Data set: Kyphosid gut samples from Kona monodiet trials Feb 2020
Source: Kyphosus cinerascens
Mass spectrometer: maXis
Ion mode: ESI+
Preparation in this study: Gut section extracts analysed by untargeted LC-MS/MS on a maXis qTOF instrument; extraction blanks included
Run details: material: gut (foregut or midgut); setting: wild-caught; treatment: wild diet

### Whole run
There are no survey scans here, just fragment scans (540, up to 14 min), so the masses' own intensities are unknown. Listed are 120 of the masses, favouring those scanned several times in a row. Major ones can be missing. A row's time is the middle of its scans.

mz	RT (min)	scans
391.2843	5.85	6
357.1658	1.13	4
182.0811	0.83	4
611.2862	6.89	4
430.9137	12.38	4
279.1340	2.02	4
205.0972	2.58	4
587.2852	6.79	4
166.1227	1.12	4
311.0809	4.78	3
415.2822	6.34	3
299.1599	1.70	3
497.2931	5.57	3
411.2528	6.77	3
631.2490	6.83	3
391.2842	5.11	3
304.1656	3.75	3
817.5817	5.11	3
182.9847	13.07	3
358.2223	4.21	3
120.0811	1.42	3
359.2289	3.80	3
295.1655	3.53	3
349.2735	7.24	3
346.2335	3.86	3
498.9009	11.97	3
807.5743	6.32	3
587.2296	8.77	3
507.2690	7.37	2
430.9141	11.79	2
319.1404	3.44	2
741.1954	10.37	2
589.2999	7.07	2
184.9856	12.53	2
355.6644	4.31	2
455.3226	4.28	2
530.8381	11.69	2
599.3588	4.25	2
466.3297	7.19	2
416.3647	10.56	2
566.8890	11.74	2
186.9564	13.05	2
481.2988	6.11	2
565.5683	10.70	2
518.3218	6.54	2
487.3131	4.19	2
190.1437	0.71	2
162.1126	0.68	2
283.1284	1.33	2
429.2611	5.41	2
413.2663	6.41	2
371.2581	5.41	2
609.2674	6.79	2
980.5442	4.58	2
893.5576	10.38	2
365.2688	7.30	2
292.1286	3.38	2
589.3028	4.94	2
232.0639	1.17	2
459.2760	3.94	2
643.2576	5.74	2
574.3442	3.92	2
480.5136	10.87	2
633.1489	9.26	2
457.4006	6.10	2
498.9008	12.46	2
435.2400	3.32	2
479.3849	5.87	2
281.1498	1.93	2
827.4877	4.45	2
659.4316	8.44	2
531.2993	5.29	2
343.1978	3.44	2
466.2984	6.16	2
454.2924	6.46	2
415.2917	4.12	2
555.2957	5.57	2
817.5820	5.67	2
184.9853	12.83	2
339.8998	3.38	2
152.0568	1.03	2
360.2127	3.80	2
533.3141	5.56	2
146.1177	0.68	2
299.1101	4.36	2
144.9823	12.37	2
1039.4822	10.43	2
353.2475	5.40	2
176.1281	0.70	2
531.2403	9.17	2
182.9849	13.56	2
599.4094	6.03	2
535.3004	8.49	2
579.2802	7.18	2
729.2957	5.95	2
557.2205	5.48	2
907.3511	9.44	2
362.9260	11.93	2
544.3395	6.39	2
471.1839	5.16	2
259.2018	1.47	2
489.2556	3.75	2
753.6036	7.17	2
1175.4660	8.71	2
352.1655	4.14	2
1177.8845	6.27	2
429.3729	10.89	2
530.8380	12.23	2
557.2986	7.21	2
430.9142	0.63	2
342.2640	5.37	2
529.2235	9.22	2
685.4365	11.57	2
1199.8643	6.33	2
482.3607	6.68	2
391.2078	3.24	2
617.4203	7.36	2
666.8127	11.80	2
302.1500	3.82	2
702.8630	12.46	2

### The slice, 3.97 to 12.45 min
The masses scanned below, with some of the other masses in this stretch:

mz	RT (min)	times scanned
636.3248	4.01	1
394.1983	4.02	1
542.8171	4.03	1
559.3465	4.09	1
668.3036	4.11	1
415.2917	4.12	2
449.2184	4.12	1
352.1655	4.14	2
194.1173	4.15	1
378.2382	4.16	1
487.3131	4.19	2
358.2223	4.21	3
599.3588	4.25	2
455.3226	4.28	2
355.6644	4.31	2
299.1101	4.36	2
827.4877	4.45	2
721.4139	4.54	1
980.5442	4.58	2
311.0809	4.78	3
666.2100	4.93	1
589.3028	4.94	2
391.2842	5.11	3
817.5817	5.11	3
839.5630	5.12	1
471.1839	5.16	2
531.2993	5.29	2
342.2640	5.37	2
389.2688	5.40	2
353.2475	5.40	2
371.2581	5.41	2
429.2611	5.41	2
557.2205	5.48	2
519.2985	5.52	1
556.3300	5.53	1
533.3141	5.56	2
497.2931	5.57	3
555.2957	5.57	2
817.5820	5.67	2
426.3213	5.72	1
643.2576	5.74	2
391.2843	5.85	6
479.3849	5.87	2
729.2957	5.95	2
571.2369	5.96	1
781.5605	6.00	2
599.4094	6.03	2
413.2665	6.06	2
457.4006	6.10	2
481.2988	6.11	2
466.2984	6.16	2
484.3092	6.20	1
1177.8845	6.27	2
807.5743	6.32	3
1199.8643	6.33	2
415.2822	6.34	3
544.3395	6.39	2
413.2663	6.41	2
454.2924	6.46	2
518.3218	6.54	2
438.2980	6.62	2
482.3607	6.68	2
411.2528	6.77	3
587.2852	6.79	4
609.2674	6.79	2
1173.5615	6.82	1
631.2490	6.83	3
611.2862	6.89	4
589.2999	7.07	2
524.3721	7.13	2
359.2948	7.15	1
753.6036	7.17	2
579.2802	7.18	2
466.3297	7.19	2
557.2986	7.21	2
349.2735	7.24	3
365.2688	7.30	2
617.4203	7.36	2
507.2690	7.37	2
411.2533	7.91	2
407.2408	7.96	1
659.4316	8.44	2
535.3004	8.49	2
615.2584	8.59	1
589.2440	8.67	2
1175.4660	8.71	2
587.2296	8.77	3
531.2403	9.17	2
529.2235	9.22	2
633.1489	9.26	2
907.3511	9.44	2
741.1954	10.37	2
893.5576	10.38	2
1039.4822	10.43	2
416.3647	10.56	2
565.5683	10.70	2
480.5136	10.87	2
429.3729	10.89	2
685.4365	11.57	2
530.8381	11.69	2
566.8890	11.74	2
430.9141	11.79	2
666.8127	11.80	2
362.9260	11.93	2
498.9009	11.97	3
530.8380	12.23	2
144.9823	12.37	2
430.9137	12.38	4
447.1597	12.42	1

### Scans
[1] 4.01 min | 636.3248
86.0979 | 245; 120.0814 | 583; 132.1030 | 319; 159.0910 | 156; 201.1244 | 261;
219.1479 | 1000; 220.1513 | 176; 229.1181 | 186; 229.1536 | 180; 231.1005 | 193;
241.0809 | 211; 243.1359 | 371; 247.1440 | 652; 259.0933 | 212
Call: C30H46N5O10+; most likely C30H45N5O10 as [M+H]+. No structure assigned.
Assigned peaks: 259.0933 C10H15N2O6+; 247.1440 C14H19N2O2+; 241.0809 C8H11N5O4+•; 231.1005 C12H13N3O2+•; 229.1181 C10H17N2O4+; 219.1479 C11H17N5+•; 201.1244 C9H17N2O3+; 159.0910 C10H11N2+; 132.1030 C6H14NO2+; 120.0814 C8H10N+
Structure candidates for C30H45N5O10 [M+H]+, most likely first: 0.16 CC(C)CC(NC(=O)C(N)Cc1ccccc1)C(=O)NC(CCC(=O)O)C(=O)NC(CCC(=O)O)C(=O)NC(C(=O)O)C(C)C; 0.06 CC(C)CC(NC(=O)C(CCC(=O)O)NC(=O)C(CCC(=O)O)NC(=O)C(NC(=O)C(N)Cc1ccccc1)C(C)C)C(=O)O (in silico); 0.03 CC(C)CC(NC(=O)C(N)CCC(=O)O)C(=O)NC(Cc1ccccc1)C(=O)NC(C(=O)NC(CCC(=O)O)C(=O)O)C(C)C (in silico); 0.75 not listed

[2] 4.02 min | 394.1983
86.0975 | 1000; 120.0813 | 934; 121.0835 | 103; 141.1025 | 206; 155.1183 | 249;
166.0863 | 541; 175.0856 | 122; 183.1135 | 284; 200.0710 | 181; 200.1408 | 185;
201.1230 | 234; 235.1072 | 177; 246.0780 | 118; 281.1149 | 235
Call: C19H28N3O6+; most likely C19H27N3O6 as [M+H]+. No structure assigned.
Assigned peaks: 235.1072 C12H15N2O3+ (loss of C7H13NO3); 201.1230 C9H17N2O3+ (loss of C10H11NO3); 200.0710 C12H10NO2+ (loss of C7H18N2O4); 183.1135 C9H15N2O2+; 166.0863 C9H12NO2+; 155.1183 C8H15N2O+; 141.1025 C7H13N2O+; 120.0813 C8H10N+; 86.0975 C5H12N+

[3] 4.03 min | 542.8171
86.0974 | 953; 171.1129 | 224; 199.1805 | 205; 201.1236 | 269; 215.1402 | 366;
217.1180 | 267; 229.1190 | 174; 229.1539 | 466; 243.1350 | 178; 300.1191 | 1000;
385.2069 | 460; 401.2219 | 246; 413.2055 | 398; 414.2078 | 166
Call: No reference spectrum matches. No formula scored well. By mass alone: 171.1129 C8H15N2O2+.

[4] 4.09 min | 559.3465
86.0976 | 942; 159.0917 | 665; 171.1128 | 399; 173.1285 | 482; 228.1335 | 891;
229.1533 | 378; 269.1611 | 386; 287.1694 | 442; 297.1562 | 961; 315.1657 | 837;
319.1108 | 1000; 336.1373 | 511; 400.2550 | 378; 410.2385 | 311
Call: C25H47N6O8+; most likely C25H46N6O8 as [M+H]+. No structure assigned. This scan alone may not settle the call.
Assigned peaks: 400.2550 C18H34N5O5+ (loss of C7H13NO3); 315.1657 C13H23N4O5+; 297.1562 C13H21N4O4+; 269.1611 C12H21N4O3+; 228.1335 C8H16N6O2+•; 173.1285 C8H17N2O2+; 171.1128 C8H15N2O2+; 159.0917 C10H11N2+

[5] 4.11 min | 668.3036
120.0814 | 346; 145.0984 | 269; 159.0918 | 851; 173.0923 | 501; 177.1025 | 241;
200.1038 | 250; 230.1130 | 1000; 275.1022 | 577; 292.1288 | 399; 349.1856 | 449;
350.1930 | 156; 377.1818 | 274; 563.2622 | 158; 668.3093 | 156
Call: Best ion formula, uncertain: C32H42N7O9+.
Assigned peaks: 668.3093 C32H42N7O9+ precursor; 563.2622 C29H35N6O6+ (loss of C3H7NO3); 349.1856 C16H29O8+; 292.1288 C14H18N3O4+; 275.1022 C14H15N2O4+; 230.1130 C9H16N3O4+; 200.1038 C8H14N3O3+; 177.1025 C10H13N2O+; 173.0923 C7H13N2O3+; 159.0918 C10H11N2+; 120.0814 C8H10N+

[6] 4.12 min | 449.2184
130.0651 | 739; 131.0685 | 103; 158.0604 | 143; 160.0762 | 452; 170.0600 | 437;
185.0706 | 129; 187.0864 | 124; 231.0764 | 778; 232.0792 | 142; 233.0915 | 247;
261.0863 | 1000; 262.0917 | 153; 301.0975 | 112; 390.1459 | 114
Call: Best ion formula, uncertain: C25H29N4O4+.
Assigned peaks: 390.1459 C22H20N3O4+ (loss of C3H9N); 301.0975 C19H13N2O2+ (loss of C6H16N2O2); 261.0863 C13H13N2O4+ (loss of C12H16N2); 233.0915 C12H13N2O3+; 231.0764 C12H11N2O3+; 187.0864 C11H11N2O+; 185.0706 C11H9N2O+; 170.0600 C11H8NO+; 160.0762 C10H10NO+; 158.0604 C10H8NO+; 130.0651 C9H8N+
Structure candidates for C25H28N4O4 [M+H]+, most likely first: 0.17 C[N+](C)(C)C(Cc1c[nH]c2c(O)cccc12)C(=O)NC(Cc1c[nH]c2ccccc12)C(=O)[O-]; 0.06 C[N+](C)(C)C(Cc1c[nH]c2c(O)cccc12)C(=O)NC(Cc1cc2ccccc2[nH]1)C(=O)[O-]; 0.77 not listed

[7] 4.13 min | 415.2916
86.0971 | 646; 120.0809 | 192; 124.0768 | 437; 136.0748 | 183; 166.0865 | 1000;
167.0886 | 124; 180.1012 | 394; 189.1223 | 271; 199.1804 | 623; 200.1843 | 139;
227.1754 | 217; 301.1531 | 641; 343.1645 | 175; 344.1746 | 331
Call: C20H39N4O5+; most likely C20H38N4O5 as [M+H]+. No structure assigned. Class: Polypeptides. This scan alone may not settle the call.
Assigned peaks: 227.1754 C12H23N2O2+ (loss of C8H16N2O3); 199.1804 C11H23N2O+; 166.0865 C9H12NO2+; 136.0748 C6H8N4+•; 124.0768 C7H10NO+; 120.0809 C8H10N+; 86.0971 C5H12N+

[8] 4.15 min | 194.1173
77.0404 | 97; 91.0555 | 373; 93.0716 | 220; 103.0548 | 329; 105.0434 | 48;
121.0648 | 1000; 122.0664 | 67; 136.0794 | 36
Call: Best ion formula, uncertain: C11H16NO2+. Possibly formed in the source.
Assigned peaks: 121.0648 C8H9O+ (loss of C3H7NO); 103.0548 C8H7+ (loss of C3H9NO2)

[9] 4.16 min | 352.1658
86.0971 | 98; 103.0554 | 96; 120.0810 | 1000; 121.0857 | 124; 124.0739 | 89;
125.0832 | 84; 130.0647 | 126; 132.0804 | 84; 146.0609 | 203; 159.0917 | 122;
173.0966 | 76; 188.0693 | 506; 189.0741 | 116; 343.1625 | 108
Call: [M+H]+ of C20H21N3O3; probably H-phe-trp-oh, NC(Cc1ccccc1)C(=O)NC(Cc1c[nH]c2ccccc12)C(=O)O or a near isomer.
Assigned peaks: 173.0966 C12H13O+ (loss of C8H9N3O2); 159.0917 C10H11N2+ (loss of C10H11NO3); 146.0609 C9H8NO+; 132.0804 C9H10N+; 130.0647 C9H8N+; 120.0810 C8H10N+; 103.0554 C8H7+; 86.0971 C5H12N+

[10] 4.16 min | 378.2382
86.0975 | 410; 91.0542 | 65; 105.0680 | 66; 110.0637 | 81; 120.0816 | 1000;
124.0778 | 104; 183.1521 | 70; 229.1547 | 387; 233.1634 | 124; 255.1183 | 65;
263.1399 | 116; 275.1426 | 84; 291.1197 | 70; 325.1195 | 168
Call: [M+H]+ of C20H31N3O4; a weak lead is Phe-Leu-Val, CC(C)CC(NC(=O)C(N)Cc1ccccc1)C(=O)NC(C(=O)O)C(C)C or something close to it.
Assigned peaks: 263.1399 C14H19N2O3+ (loss of C6H13NO); 229.1547 C11H21N2O3+ (loss of C9H11NO); 120.0816 C8H10N+; 91.0542 C7H7+; 86.0975 C5H12N+

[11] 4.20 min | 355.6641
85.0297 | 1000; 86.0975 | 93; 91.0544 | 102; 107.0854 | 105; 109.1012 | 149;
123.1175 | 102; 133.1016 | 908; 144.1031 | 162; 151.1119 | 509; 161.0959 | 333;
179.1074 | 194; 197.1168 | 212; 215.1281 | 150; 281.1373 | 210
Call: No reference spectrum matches. No formula scored well. By mass alone: 151.1119 C10H15O+, 133.1016 C10H13+, 123.1175 C9H15+, 109.1012 C8H13+, 107.0854 C8H11+, 91.0544 C7H7+.

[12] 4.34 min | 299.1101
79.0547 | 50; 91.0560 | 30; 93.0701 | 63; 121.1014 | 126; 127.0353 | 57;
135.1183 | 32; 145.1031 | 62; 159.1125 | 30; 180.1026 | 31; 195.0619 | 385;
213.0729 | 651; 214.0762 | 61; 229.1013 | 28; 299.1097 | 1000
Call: Best ion formula, uncertain: C12H20NaO7+. This scan alone may not settle the call.
Assigned peaks: 299.1097 C12H20NaO7+ precursor; 213.0729 C8H14NaO5+ (loss of C4H6O2); 121.1014 C9H13+ (loss of C3H7NaO7); 93.0701 C7H9+; 79.0547 C6H7+

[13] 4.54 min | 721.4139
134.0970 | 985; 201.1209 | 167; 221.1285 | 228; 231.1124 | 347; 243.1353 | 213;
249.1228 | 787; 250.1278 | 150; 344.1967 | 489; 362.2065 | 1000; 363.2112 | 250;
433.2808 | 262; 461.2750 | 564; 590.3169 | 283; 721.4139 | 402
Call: Best ion formula, uncertain: C35H57N6O10+.
Assigned peaks: 721.4139 C35H57N6O10+ precursor; 590.3169 C29H44N5O8+ (loss of C6H13NO2); 344.1967 C19H26N3O3+; 249.1228 C13H17N2O3+; 231.1124 C13H15N2O2+; 221.1285 C12H17N2O2+; 134.0970 C9H12N+

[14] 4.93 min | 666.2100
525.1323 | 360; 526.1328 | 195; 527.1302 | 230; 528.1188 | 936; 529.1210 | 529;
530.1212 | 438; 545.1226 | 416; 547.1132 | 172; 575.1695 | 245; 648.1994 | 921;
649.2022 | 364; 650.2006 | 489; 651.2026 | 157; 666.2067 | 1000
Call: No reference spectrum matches. Candidate ion formulas, none certain: C22H41N3O18P+, score 0.10. Precursor loses H2O to 648.1994.

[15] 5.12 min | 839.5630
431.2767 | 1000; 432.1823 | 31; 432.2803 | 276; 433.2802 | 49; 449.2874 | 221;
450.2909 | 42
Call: Composition C48H80NaO10+; not identified further.
Assigned peaks: 449.2874 C24H42NaO6+; 433.2802 C22H41O8+; 431.2767 C24H40NaO5+

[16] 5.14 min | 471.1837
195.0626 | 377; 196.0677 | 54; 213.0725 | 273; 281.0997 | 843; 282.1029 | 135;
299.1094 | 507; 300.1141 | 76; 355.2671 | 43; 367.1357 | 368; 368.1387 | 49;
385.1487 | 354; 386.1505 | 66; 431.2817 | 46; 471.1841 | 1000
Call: Likely CC(O)CC(=O)OC(C)CC(=O)OC(C)CC(=O)OC(C)CC(=O)OC(C)CC(=O)O (C20H32O11, [M+Na]+).
Assigned peaks: 471.1841 C20H32NaO11+ precursor; 367.1357 C16H24NaO8+ (loss of C4H8O3); 299.1094 C12H20NaO7+ (loss of C8H12O4); 281.0997 C12H18NaO6+ (loss of C8H14O5); 195.0626 C8H12NaO4+
Structure candidates for C20H32O11 [M+Na]+, most likely first: 0.77 CC(O)CC(=O)OC(C)CC(=O)OC(C)CC(=O)OC(C)CC(=O)OC(C)CC(=O)O; 0.23 not listed

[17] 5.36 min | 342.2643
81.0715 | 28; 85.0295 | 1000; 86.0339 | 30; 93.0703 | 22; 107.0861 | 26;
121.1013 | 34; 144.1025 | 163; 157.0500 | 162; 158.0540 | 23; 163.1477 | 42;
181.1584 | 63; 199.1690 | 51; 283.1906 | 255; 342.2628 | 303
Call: [M+H]+ of CAR 12:1, C19H35NO4 (rule-based lipid annotation).
Assigned peaks: 342.2628 C19H36NO4+ precursor; 283.1906 C16H27O4+ (loss of C3H9N); 199.1690 C12H23O2+ (loss of C7H13NO2); 181.1584 C12H21O+ (loss of C7H15NO3); 163.1477 C12H19+ (loss of C7H17NO4); 157.0500 C7H9O4+ (loss of C12H27N); 144.1025 C7H14NO2+ (loss of C12H22O2); 85.0295 C4H5O2+

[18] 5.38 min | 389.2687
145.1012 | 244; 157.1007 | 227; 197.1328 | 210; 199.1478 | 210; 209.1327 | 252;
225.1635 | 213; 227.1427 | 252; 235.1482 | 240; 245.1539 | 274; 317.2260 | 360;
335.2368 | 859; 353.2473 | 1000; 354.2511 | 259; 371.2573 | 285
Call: Likely 7-Ketodeoxycholic acid, CC(CCC(=O)O)C1CCC2C3C(=O)CC4CC(O)CCC4(C)C3CC(O)C12C (C24H38O5, [M+H-H2O]+).
Assigned peaks: 371.2573 C24H35O3+ (loss of H2O); 353.2473 C24H33O2+ (loss of 2 H2O); 335.2368 C24H31O+ (loss of 3 H2O); 317.2260 C24H29+; 245.1539 C16H21O2+ (loss of C8H16O2); 227.1427 C16H19O+ (loss of C8H18O3); 225.1635 C17H21+ (loss of C7H16O4); 209.1327 C16H17+; 199.1478 C15H19+ (loss of C9H18O4); 197.1328 C15H17+ (loss of C9H20O4); 157.1007 C12H13+; 145.1012 C11H13+
Structure candidates, most likely first: 0.74 7-Ketodeoxycholic acid, CC(CCC(=O)O)C1CCC2C3C(=O)CC4CC(O)CCC4(C)C3CC(O)C12C as [M+H-H2O]+; 0.04 9(11),(5beta)-Cholenic acid-3alpha-ol-12-one, CC(CCC(=O)O)C1CCC2C3CCC4CC(O)CCC4(C)C3=CC(=O)C12C as [M+H]+; 0.22 not listed

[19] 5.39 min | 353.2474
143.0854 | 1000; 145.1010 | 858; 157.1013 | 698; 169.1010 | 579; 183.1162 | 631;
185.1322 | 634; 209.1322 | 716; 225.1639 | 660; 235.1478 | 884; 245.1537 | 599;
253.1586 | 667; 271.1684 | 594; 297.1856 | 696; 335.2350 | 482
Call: Composition C24H33O2+; not identified further.
Assigned peaks: 297.1856 C20H25O2+ (loss of C4H8); 253.1586 C18H21O+ (loss of C6H12O); 245.1537 C16H21O2+ (loss of C8H12); 235.1478 C18H19+ (loss of C6H14O2); 225.1639 C17H21+ (loss of C7H12O2); 209.1322 C16H17+ (loss of C8H16O2); 185.1322 C14H17+ (loss of C10H16O2); 183.1162 C14H15+ (loss of C10H18O2); 169.1010 C13H13+ (loss of C11H20O2); 157.1013 C12H13+ (loss of C12H20O2); 145.1010 C11H13+; 143.0854 C11H11+

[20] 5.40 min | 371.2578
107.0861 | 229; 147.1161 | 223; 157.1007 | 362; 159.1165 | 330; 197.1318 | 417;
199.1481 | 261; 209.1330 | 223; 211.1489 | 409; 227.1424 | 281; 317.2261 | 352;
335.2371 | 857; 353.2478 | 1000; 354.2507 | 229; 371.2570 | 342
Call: Appears at about the same time as scan 18, and the two masses fit one molecule, C24H38O5, as [M+H-H2O]+ there and [M+H-2H2O]+ here. The ion is then C24H35O3+.
Assigned peaks: 371.2570 C24H35O3+ precursor; 353.2478 C24H33O2+ (loss of H2O); 335.2371 C24H31O+ (loss of 2 H2O); 317.2261 C24H29+ (loss of 3 H2O); 227.1424 C16H19O+ (loss of C8H16O2); 211.1489 C16H19+ (loss of C8H16O3); 209.1330 C16H17+ (loss of C8H18O3); 199.1481 C15H19+ (loss of C9H16O3); 197.1318 C15H17+ (loss of C9H18O3); 159.1165 C12H15+; 157.1007 C12H13+; 147.1161 C11H15+; 107.0861 C8H11+

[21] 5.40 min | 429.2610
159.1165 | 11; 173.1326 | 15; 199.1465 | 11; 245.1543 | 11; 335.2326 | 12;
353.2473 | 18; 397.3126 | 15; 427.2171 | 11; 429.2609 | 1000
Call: Composition C24H38NaO5+; not identified further.
Assigned peaks: 429.2609 C24H38NaO5+ precursor; 353.2473 C24H33O2+; 245.1543 C16H21O2+ (loss of C8H17NaO3); 173.1326 C13H17+; 159.1165 C12H15+

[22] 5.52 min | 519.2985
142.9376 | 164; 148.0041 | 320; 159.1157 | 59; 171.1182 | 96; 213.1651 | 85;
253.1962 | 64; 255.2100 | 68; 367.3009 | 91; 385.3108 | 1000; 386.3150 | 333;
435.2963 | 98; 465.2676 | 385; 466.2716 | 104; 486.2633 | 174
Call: Composition C26H47O8S+; not identified further.

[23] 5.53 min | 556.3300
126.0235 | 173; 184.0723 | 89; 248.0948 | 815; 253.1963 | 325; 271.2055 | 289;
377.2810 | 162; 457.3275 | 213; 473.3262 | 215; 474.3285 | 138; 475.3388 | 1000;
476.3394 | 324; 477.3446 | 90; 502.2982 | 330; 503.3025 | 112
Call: Composition C29H50NO7S+; not identified further. Class: Steroids and steroid derivatives.
Assigned peaks: 502.2982 C29H44NO4S+ (loss of 3 H2O); 473.3262 C29H45O5+; 271.2055 C19H27O+; 253.1963 C19H25+; 248.0948 C10H18NO4S+
Structure candidates for C29H51NO8S [M+H-H2O]+, most likely first: 0.13 CC(CCC(O)C(C)C1C(O)CC2C3C(O)CC4CC(O)CCC4(C)C3CCC21C)C(=O)NCCS(=O)(=O)O (in silico); 0.87 not listed

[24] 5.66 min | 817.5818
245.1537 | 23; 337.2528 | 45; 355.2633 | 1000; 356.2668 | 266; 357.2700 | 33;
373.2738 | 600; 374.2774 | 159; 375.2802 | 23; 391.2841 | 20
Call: Composition C48H81O10+; not identified further. Class: Steroids and steroid derivatives.
Assigned peaks: 373.2738 C24H37O3+; 355.2633 C24H35O2+; 337.2528 C24H33O+

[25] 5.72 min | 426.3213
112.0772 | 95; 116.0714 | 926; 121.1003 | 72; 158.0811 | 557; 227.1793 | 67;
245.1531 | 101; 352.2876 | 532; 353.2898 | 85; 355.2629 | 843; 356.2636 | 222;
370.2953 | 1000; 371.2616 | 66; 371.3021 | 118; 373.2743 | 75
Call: Composition C24H44NO5+; not identified further.
Assigned peaks: 373.2743 C24H37O3+ (loss of 2 H2O + NH3); 370.2953 C21H40NO4+ (loss of C3H4O); 355.2629 C24H35O2+; 227.1793 C17H23+; 158.0811 C7H12NO3+

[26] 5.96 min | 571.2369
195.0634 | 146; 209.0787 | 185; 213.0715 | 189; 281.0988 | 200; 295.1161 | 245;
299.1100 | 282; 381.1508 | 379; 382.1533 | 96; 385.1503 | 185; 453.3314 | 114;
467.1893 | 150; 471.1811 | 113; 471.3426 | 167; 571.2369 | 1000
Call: C25H40NaO13+; most likely C25H40O13 as [M+Na]+. No structure assigned.
Assigned peaks: 571.2369 C25H40NaO13+ precursor; 467.1893 C21H32NaO10+ (loss of C4H8O3); 385.1503 C18H25O9+ (loss of C7H15NaO4); 299.1100 C12H20NaO7+; 295.1161 C13H20NaO6+; 281.0988 C12H18NaO6+; 209.0787 C9H14NaO4+; 195.0634 C8H12NaO4+
Structure candidates for C25H40O13 [M+Na]+, most likely first: 0.18 COC(=O)CC(C)OC(=O)CC(C)OC(=O)CC(C)OC(=O)CC(C)OC(=O)CC(C)OC(=O)CC(C)O (in silico); 0.04 CCC(O)C(=O)OC(CC)C(=O)OC(CC)C(=O)OC(CC)C(=O)OC(CC)C(=O)OC(CC)C(=O)OC; 0.78 not listed

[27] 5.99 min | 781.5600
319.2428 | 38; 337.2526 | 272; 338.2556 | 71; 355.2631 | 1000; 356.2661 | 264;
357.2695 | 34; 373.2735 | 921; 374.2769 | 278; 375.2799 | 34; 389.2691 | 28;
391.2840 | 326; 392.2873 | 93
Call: Composition C48H77O8+; not identified further.
Assigned peaks: 391.2840 C24H39O4+; 373.2735 C24H37O3+; 355.2631 C24H35O2+; 337.2526 C24H33O+

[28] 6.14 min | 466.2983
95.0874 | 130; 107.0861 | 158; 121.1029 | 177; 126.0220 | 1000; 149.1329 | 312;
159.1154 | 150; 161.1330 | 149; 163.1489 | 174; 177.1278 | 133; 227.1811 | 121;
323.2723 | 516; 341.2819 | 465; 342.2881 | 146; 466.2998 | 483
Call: Composition C26H44NO4S+; not identified further.
Assigned peaks: 466.2998 C26H44NO4S+ precursor; 177.1278 C12H17O+; 163.1489 C12H19+; 161.1330 C12H17+; 149.1329 C11H17+; 126.0220 C2H8NO3S+; 107.0861 C8H11+

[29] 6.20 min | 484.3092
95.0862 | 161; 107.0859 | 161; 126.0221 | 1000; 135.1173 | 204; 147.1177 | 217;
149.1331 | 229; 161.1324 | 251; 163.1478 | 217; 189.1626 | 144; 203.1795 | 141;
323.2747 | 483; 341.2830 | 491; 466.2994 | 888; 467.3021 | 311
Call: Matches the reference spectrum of Taurolithocholic acid. Formula C26H45NO5S, ion [M+H]+, structure CC(CCC(=O)NCCS(=O)(=O)O)C1CCC2C3CCC4CC(O)CCC4(C)C3CCC12C. The spectrum does not separate it from CC(CCC(=O)NCCS(=O)(=O)O)C1CCC2C3CCC4CCCCC4(C)C3CC(O)C12C.
Assigned peaks: 466.2994 C26H44NO4S+ (loss of H2O); 341.2830 C24H37O+; 323.2747 C24H35+; 203.1795 C15H23+; 163.1478 C12H19+; 161.1324 C12H17+; 149.1331 C11H17+; 147.1177 C11H15+; 135.1173 C10H15+; 126.0221 C2H8NO3S+; 107.0859 C8H11+

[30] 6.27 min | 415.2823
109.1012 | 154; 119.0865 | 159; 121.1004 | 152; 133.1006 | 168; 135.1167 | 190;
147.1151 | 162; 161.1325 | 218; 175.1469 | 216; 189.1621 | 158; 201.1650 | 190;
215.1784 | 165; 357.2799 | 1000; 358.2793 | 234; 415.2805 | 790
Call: C24H40O4, [M+Na]+: ChenoDeoxyCholic acid or an isomer (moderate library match). CC(CCC(=O)O)C1CCC2C3C(O)CC4CC(O)CCC4(C)C3CCC12C Ambiguous: CC(CCC(=O)O)C1CCC2C3CCC4C(O)C(O)CCC4(C)C3CCC12C fits too.
Assigned peaks: 415.2805 C24H40NaO4+ precursor; 357.2799 C24H37O2+; 201.1650 C15H21+; 161.1325 C12H17+; 135.1167 C10H15+; 133.1006 C10H13+; 121.1004 C9H13+; 119.0865 C9H11+; 109.1012 C8H13+

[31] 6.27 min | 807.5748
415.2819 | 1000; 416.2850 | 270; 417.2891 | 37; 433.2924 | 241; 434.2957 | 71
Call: Comes out with scan 30, and together they fit one molecule, C24H40O4, as [M+Na]+ there and [2M+Na]+ here. That would make the ion C48H80NaO8+.
Assigned peaks: 433.2924 C24H42NaO5+; 415.2819 C24H40NaO4+

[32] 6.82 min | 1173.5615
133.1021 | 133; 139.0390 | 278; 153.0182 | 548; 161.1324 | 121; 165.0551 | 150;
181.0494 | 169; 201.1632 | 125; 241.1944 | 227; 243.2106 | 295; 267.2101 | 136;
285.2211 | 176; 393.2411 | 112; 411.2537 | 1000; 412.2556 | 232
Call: Best ion formula, uncertain: C64H85O20+. Another ion of the same compound would help confirm this.
Assigned peaks: 411.2537 C26H35O4+; 285.2211 C20H29O+; 267.2101 C20H27+; 243.2106 C18H27+; 201.1632 C15H21+; 181.0494 C9H9O4+; 165.0551 C9H9O3+; 161.1324 C12H17+; 153.0182 C7H5O4+; 139.0390 C7H7O3+; 133.1021 C10H13+

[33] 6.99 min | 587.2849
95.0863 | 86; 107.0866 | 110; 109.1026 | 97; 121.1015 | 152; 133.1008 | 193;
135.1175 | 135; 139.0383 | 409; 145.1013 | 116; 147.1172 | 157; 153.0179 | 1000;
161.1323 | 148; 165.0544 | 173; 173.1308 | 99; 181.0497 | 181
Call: Composition C32H43O10+; not identified further.
Assigned peaks: 181.0497 C9H9O4+; 165.0544 C9H9O3+; 161.1323 C12H17+; 153.0179 C7H5O4+; 147.1172 C11H15+; 145.1013 C11H13+; 139.0383 C7H7O3+; 135.1175 C10H15+; 133.1008 C10H13+; 121.1015 C9H13+; 107.0866 C8H11+; 95.0863 C7H11+

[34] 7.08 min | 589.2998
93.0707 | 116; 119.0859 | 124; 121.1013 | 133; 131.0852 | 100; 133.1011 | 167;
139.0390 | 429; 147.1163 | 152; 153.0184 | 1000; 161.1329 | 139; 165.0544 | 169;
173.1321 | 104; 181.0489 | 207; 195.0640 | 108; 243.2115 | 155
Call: Best ion formula, uncertain: C32H45O10+.
Assigned peaks: 243.2115 C18H27+; 181.0489 C9H9O4+; 173.1321 C13H17+; 165.0544 C9H9O3+; 161.1329 C12H17+; 153.0184 C7H5O4+; 147.1163 C11H15+; 139.0390 C7H7O3+; 133.1011 C10H13+; 131.0852 C10H11+; 121.1013 C9H13+; 119.0859 C9H11+; 93.0707 C7H9+

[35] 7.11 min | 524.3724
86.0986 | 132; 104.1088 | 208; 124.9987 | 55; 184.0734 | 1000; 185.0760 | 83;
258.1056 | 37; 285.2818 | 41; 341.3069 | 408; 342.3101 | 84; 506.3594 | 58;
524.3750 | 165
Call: C26H54NO7P, seen as [M+H]+: LPC 18:0.
Assigned peaks: 524.3750 C26H55NO7P+ precursor; 506.3594 C26H53NO6P+ (loss of H2O); 341.3069 C24H39N+•; 184.0734 C5H15NO4P+

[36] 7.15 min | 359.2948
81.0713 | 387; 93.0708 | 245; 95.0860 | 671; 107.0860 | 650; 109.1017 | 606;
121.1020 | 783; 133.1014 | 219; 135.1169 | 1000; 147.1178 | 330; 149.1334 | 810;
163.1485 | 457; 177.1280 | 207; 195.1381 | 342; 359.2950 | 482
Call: Composition C24H39O2+; not identified further.
Assigned peaks: 359.2950 C24H39O2+ precursor; 195.1381 C12H19O2+ (loss of C12H20); 177.1280 C12H17O+ (loss of C12H22O); 163.1485 C12H19+ (loss of C12H20O2); 149.1334 C11H17+; 147.1178 C11H15+; 135.1169 C10H15+; 133.1014 C10H13+; 121.1020 C9H13+; 109.1017 C8H13+; 107.0860 C8H11+; 95.0860 C7H11+; 93.0708 C7H9+

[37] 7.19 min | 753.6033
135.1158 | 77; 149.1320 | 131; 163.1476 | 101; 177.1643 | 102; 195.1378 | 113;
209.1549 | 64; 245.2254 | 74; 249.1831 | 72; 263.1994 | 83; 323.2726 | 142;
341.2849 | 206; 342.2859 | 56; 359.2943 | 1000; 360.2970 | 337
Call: Composition C48H81O6+; not identified further.
Assigned peaks: 359.2943 C24H39O2+; 341.2849 C24H37O+; 323.2726 C24H35+; 209.1549 C13H21O2+; 195.1378 C12H19O2+; 177.1643 C13H21+; 163.1476 C12H19+; 149.1320 C11H17+

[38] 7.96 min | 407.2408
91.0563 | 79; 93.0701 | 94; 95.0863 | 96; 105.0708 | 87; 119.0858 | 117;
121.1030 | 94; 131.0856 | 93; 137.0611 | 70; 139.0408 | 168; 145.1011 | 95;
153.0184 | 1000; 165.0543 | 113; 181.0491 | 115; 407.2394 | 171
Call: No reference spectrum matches. No formula scored well. By mass alone: 145.1011 C11H13+, 131.0856 C10H11+, 119.0858 C9H11+, 95.0863 C7H11+, 93.0701 C7H9+.

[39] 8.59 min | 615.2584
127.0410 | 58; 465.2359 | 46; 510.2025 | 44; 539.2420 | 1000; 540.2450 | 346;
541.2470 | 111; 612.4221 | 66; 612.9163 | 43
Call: Best ion formula, uncertain: C34H40NaO9+.
Structure candidates for C34H40O9 [M+Na]+, most likely first: 0.17 COc1cc(CC2CC#CC3CCCC34CCC(C4)Oc3cc(cc(O)c3O)C3CC(OC(=O)CO)CC2O3)ccc1O (in silico); 0.83 not listed

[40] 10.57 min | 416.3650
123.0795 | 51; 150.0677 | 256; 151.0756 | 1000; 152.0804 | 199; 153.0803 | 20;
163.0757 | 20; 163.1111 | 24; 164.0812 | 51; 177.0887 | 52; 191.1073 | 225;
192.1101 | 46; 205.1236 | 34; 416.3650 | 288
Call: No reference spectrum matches. Candidate ion formulas, none certain: C24H51NO2P+, score 0.10.

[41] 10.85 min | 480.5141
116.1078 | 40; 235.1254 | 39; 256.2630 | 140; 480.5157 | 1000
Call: Composition C32H66NO+; not identified further.
Assigned peaks: 480.5157 C32H66NO+ precursor; 256.2630 C16H34NO+; 116.1078 C6H14NO+
Structure candidates for C32H65NO [M+H]+, most likely first: 0.33 N-hexadecylhexadecanamide, CCCCCCCCCCCCCCCCNC(=O)CCCCCCCCCCCCCCC; 0.05 2-ethyl-N-hexadecyltetradecanamide, CCCCCCCCCCCCCCCCNC(=O)C(CC)CCCCCCCCCCCC; 0.62 not listed

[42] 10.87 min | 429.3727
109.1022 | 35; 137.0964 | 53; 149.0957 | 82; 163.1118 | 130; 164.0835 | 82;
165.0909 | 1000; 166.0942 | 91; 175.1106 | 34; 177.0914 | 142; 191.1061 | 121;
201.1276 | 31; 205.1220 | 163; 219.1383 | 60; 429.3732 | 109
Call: Composition C29H49O2+; not identified further.
Assigned peaks: 429.3732 C29H49O2+ precursor; 219.1383 C14H19O2+; 205.1220 C13H17O2+; 191.1061 C12H15O2+; 177.0914 C11H13O2+; 165.0909 C10H13O2+; 163.1118 C11H15O+; 149.0957 C10H13O+; 137.0964 C9H13O+

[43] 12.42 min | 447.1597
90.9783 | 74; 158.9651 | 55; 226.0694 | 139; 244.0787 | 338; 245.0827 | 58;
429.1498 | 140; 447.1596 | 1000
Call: C16H28N2NaO11+; most likely C16H28N2O11 as [M+Na]+. No structure assigned. Class: Organooxygen compounds.
Assigned peaks: 447.1596 C16H28N2NaO11+ precursor; 429.1498 C16H26N2NaO10+ (loss of H2O); 244.0787 C8H15NNaO6+; 226.0694 C8H13NNaO5+; 90.9783 C3NaO2+
Structure candidates for C16H28N2O11 [M+Na]+, most likely first: 0.41 NAGOS-2, CC(=O)NC1C(O)OC(CO)C(OC2OC(CO)C(O)C(O)C2NC(C)=O)C1O; 0.22 GlcpNAc-(1->3)-GalpNAc, CC(=O)NC1C(OC2C(O)C(CO)OC(O)C2NC(C)=O)OC(CO)C(O)C1O; 0.08 alpha-GalpNAc-(1->3)-GalfNAc, CC(=O)NC1C(OC2C(NC(C)=O)C(O)OC2C(O)CO)OC(CO)C(O)C1O; 0.06 CC(=O)NC1C(O)OC(COC2OC(CO)C(O)C(O)C2NC(C)=O)C(O)C1O; 0.23 not listed

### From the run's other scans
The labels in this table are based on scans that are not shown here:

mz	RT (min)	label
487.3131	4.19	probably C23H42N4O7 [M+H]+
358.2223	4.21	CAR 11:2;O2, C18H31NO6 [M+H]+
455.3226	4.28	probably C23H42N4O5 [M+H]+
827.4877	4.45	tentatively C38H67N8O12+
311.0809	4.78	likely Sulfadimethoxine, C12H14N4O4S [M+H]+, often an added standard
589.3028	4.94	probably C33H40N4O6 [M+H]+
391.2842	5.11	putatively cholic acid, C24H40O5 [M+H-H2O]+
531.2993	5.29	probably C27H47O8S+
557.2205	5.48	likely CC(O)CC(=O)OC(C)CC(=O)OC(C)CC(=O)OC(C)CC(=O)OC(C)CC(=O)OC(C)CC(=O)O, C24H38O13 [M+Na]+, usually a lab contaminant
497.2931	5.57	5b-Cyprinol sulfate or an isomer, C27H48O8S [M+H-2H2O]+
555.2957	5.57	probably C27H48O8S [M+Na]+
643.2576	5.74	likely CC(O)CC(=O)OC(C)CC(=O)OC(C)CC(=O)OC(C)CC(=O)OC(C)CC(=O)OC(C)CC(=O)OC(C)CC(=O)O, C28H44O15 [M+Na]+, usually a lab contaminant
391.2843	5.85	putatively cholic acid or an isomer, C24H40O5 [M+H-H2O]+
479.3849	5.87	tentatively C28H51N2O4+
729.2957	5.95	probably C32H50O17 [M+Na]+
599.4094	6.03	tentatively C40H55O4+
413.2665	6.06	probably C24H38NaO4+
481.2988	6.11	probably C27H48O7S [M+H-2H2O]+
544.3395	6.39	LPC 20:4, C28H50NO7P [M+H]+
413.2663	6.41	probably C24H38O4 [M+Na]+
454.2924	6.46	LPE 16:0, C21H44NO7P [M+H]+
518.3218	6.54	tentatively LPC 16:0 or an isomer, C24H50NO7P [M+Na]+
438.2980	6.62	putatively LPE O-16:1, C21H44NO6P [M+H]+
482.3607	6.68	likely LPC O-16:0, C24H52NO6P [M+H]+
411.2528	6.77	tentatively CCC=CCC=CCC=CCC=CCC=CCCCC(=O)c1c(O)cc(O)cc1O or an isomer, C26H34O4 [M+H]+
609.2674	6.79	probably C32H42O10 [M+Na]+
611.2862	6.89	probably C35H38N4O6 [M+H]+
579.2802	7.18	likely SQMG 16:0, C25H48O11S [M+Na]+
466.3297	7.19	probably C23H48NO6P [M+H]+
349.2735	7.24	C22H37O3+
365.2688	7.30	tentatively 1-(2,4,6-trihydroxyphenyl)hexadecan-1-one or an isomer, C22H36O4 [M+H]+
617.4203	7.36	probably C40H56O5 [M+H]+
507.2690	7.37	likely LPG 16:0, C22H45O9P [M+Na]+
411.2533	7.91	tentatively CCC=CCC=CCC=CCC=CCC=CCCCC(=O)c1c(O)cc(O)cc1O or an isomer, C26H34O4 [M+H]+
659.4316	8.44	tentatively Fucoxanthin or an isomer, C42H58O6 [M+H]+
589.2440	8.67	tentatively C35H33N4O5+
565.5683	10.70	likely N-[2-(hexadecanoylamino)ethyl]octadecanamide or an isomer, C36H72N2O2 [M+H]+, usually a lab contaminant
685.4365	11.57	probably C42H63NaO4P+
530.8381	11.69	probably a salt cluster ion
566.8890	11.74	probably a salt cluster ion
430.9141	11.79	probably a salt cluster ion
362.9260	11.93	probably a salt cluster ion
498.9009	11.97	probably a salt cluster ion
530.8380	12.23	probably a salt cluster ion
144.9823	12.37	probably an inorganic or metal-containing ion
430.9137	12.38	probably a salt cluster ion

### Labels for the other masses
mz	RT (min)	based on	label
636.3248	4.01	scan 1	probably C30H45N5O10 [M+H]+
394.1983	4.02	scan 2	probably C19H27N3O6 [M+H]+
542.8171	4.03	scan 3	unassigned
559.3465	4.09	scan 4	probably C25H46N6O8 [M+H]+
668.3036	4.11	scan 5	tentatively C32H42N7O9+
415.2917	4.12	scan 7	probably C20H38N4O5 [M+H]+
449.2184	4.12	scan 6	tentatively C25H29N4O4+
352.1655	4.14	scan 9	likely H-phe-trp-oh or an isomer, C20H21N3O3 [M+H]+
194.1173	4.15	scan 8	tentatively C11H16NO2+
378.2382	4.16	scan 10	tentatively Phe-Leu-Val or an isomer, C20H31N3O4 [M+H]+
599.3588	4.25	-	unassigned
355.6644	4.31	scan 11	unassigned
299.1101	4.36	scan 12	tentatively C12H20NaO7+
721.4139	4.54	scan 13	tentatively C35H57N6O10+
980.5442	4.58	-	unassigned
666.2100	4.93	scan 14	unassigned
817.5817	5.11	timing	probably [2M+H]+ of the molecule that gives 391.2842 (putatively cholic acid)
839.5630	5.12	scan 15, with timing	probably [2M+Na]+ of the molecule that gives 391.2842 (putatively cholic acid)
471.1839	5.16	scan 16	likely CC(O)CC(=O)OC(C)CC(=O)OC(C)CC(=O)OC(C)CC(=O)OC(C)CC(=O)O, C20H32O11 [M+Na]+
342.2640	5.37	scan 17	CAR 12:1, C19H35NO4 [M+H]+
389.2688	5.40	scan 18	likely 7-Ketodeoxycholic acid, C24H38O5 [M+H-H2O]+
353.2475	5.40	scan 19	C24H33O2+
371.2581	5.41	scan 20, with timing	probably [M+H-2H2O]+ of the molecule that gives 389.2688 (likely 7-Ketodeoxycholic acid)
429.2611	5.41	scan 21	C24H38NaO5+
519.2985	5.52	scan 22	probably C26H47O8S+
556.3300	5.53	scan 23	C29H50NO7S+
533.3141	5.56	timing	probably [M+H]+ of the molecule that gives 555.2957 (C27H48O8S)
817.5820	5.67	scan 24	C48H81O10+
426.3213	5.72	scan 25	C24H44NO5+
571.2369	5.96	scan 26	probably C25H40O13 [M+Na]+
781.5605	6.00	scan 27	C48H77O8+
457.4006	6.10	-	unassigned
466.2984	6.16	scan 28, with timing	probably [M+H-H2O]+ of the molecule that gives 484.3092 (putatively Taurolithocholic acid or an isomer)
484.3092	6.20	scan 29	putatively Taurolithocholic acid or an isomer, C26H45NO5S [M+H]+
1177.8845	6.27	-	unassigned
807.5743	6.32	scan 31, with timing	probably [2M+Na]+ of the molecule that gives 415.2822 (tentatively ChenoDeoxyCholic acid or an isomer)
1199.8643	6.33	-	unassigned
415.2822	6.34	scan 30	tentatively ChenoDeoxyCholic acid or an isomer, C24H40O4 [M+Na]+
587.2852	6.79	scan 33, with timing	probably [M+H]+ of the molecule that gives 609.2674 (C32H42O10)
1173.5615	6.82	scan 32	tentatively C64H85O20+
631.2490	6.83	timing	probably [M+2Na-H]+ of the molecule that gives 609.2674 (C32H42O10)
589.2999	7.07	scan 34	tentatively C32H45O10+
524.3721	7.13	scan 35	putatively LPC 18:0, C26H54NO7P [M+H]+
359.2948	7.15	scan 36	C24H39O2+
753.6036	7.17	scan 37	C48H81O6+
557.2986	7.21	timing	probably [M+H]+ of the molecule that gives 579.2802 (likely SQMG 16:0)
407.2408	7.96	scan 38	unassigned
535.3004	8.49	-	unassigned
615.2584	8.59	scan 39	tentatively C34H40NaO9+
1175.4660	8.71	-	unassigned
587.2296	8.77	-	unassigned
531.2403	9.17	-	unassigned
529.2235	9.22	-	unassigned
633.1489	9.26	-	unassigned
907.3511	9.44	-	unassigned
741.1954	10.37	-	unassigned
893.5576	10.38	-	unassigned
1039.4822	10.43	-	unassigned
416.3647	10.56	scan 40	unassigned
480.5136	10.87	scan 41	C32H66NO+
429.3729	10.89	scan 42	C29H49O2+
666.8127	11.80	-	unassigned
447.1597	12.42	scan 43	probably C16H28N2O11 [M+Na]+

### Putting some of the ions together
- At 5.11 min, 3 masses probably come from one molecule, putatively cholic acid (C24H40O5): 391.2842 [M+H-H2O]+, 817.5817 [2M+H]+ and 839.5630 [2M+Na]+.
- At 5.40 min, 2 masses probably come from one molecule, likely 7-Ketodeoxycholic acid (C24H38O5): 389.2688 [M+H-H2O]+ and 371.2581 [M+H-2H2O]+.
- At 5.57 min, 2 masses probably come from one molecule, C27H48O8S: 555.2957 [M+Na]+ and 533.3141 [M+H]+.
- At 6.20 min, 2 masses probably come from one molecule, putatively Taurolithocholic acid or an isomer (C26H45NO5S): 484.3092 [M+H]+ and 466.2984 [M+H-H2O]+.
- At 6.34 min, 2 masses probably come from one molecule, tentatively ChenoDeoxyCholic acid or an isomer (C24H40O4): 415.2822 [M+Na]+ and 807.5743 [2M+Na]+.
- At 6.79 min, 3 masses probably come from one molecule, C32H42O10: 609.2674 [M+Na]+, 587.2852 [M+H]+ and 631.2490 [M+2Na-H]+.
- At 7.18 min, 2 masses probably come from one molecule, likely SQMG 16:0 (C25H48O11S): 579.2802 [M+Na]+ and 557.2986 [M+H]+.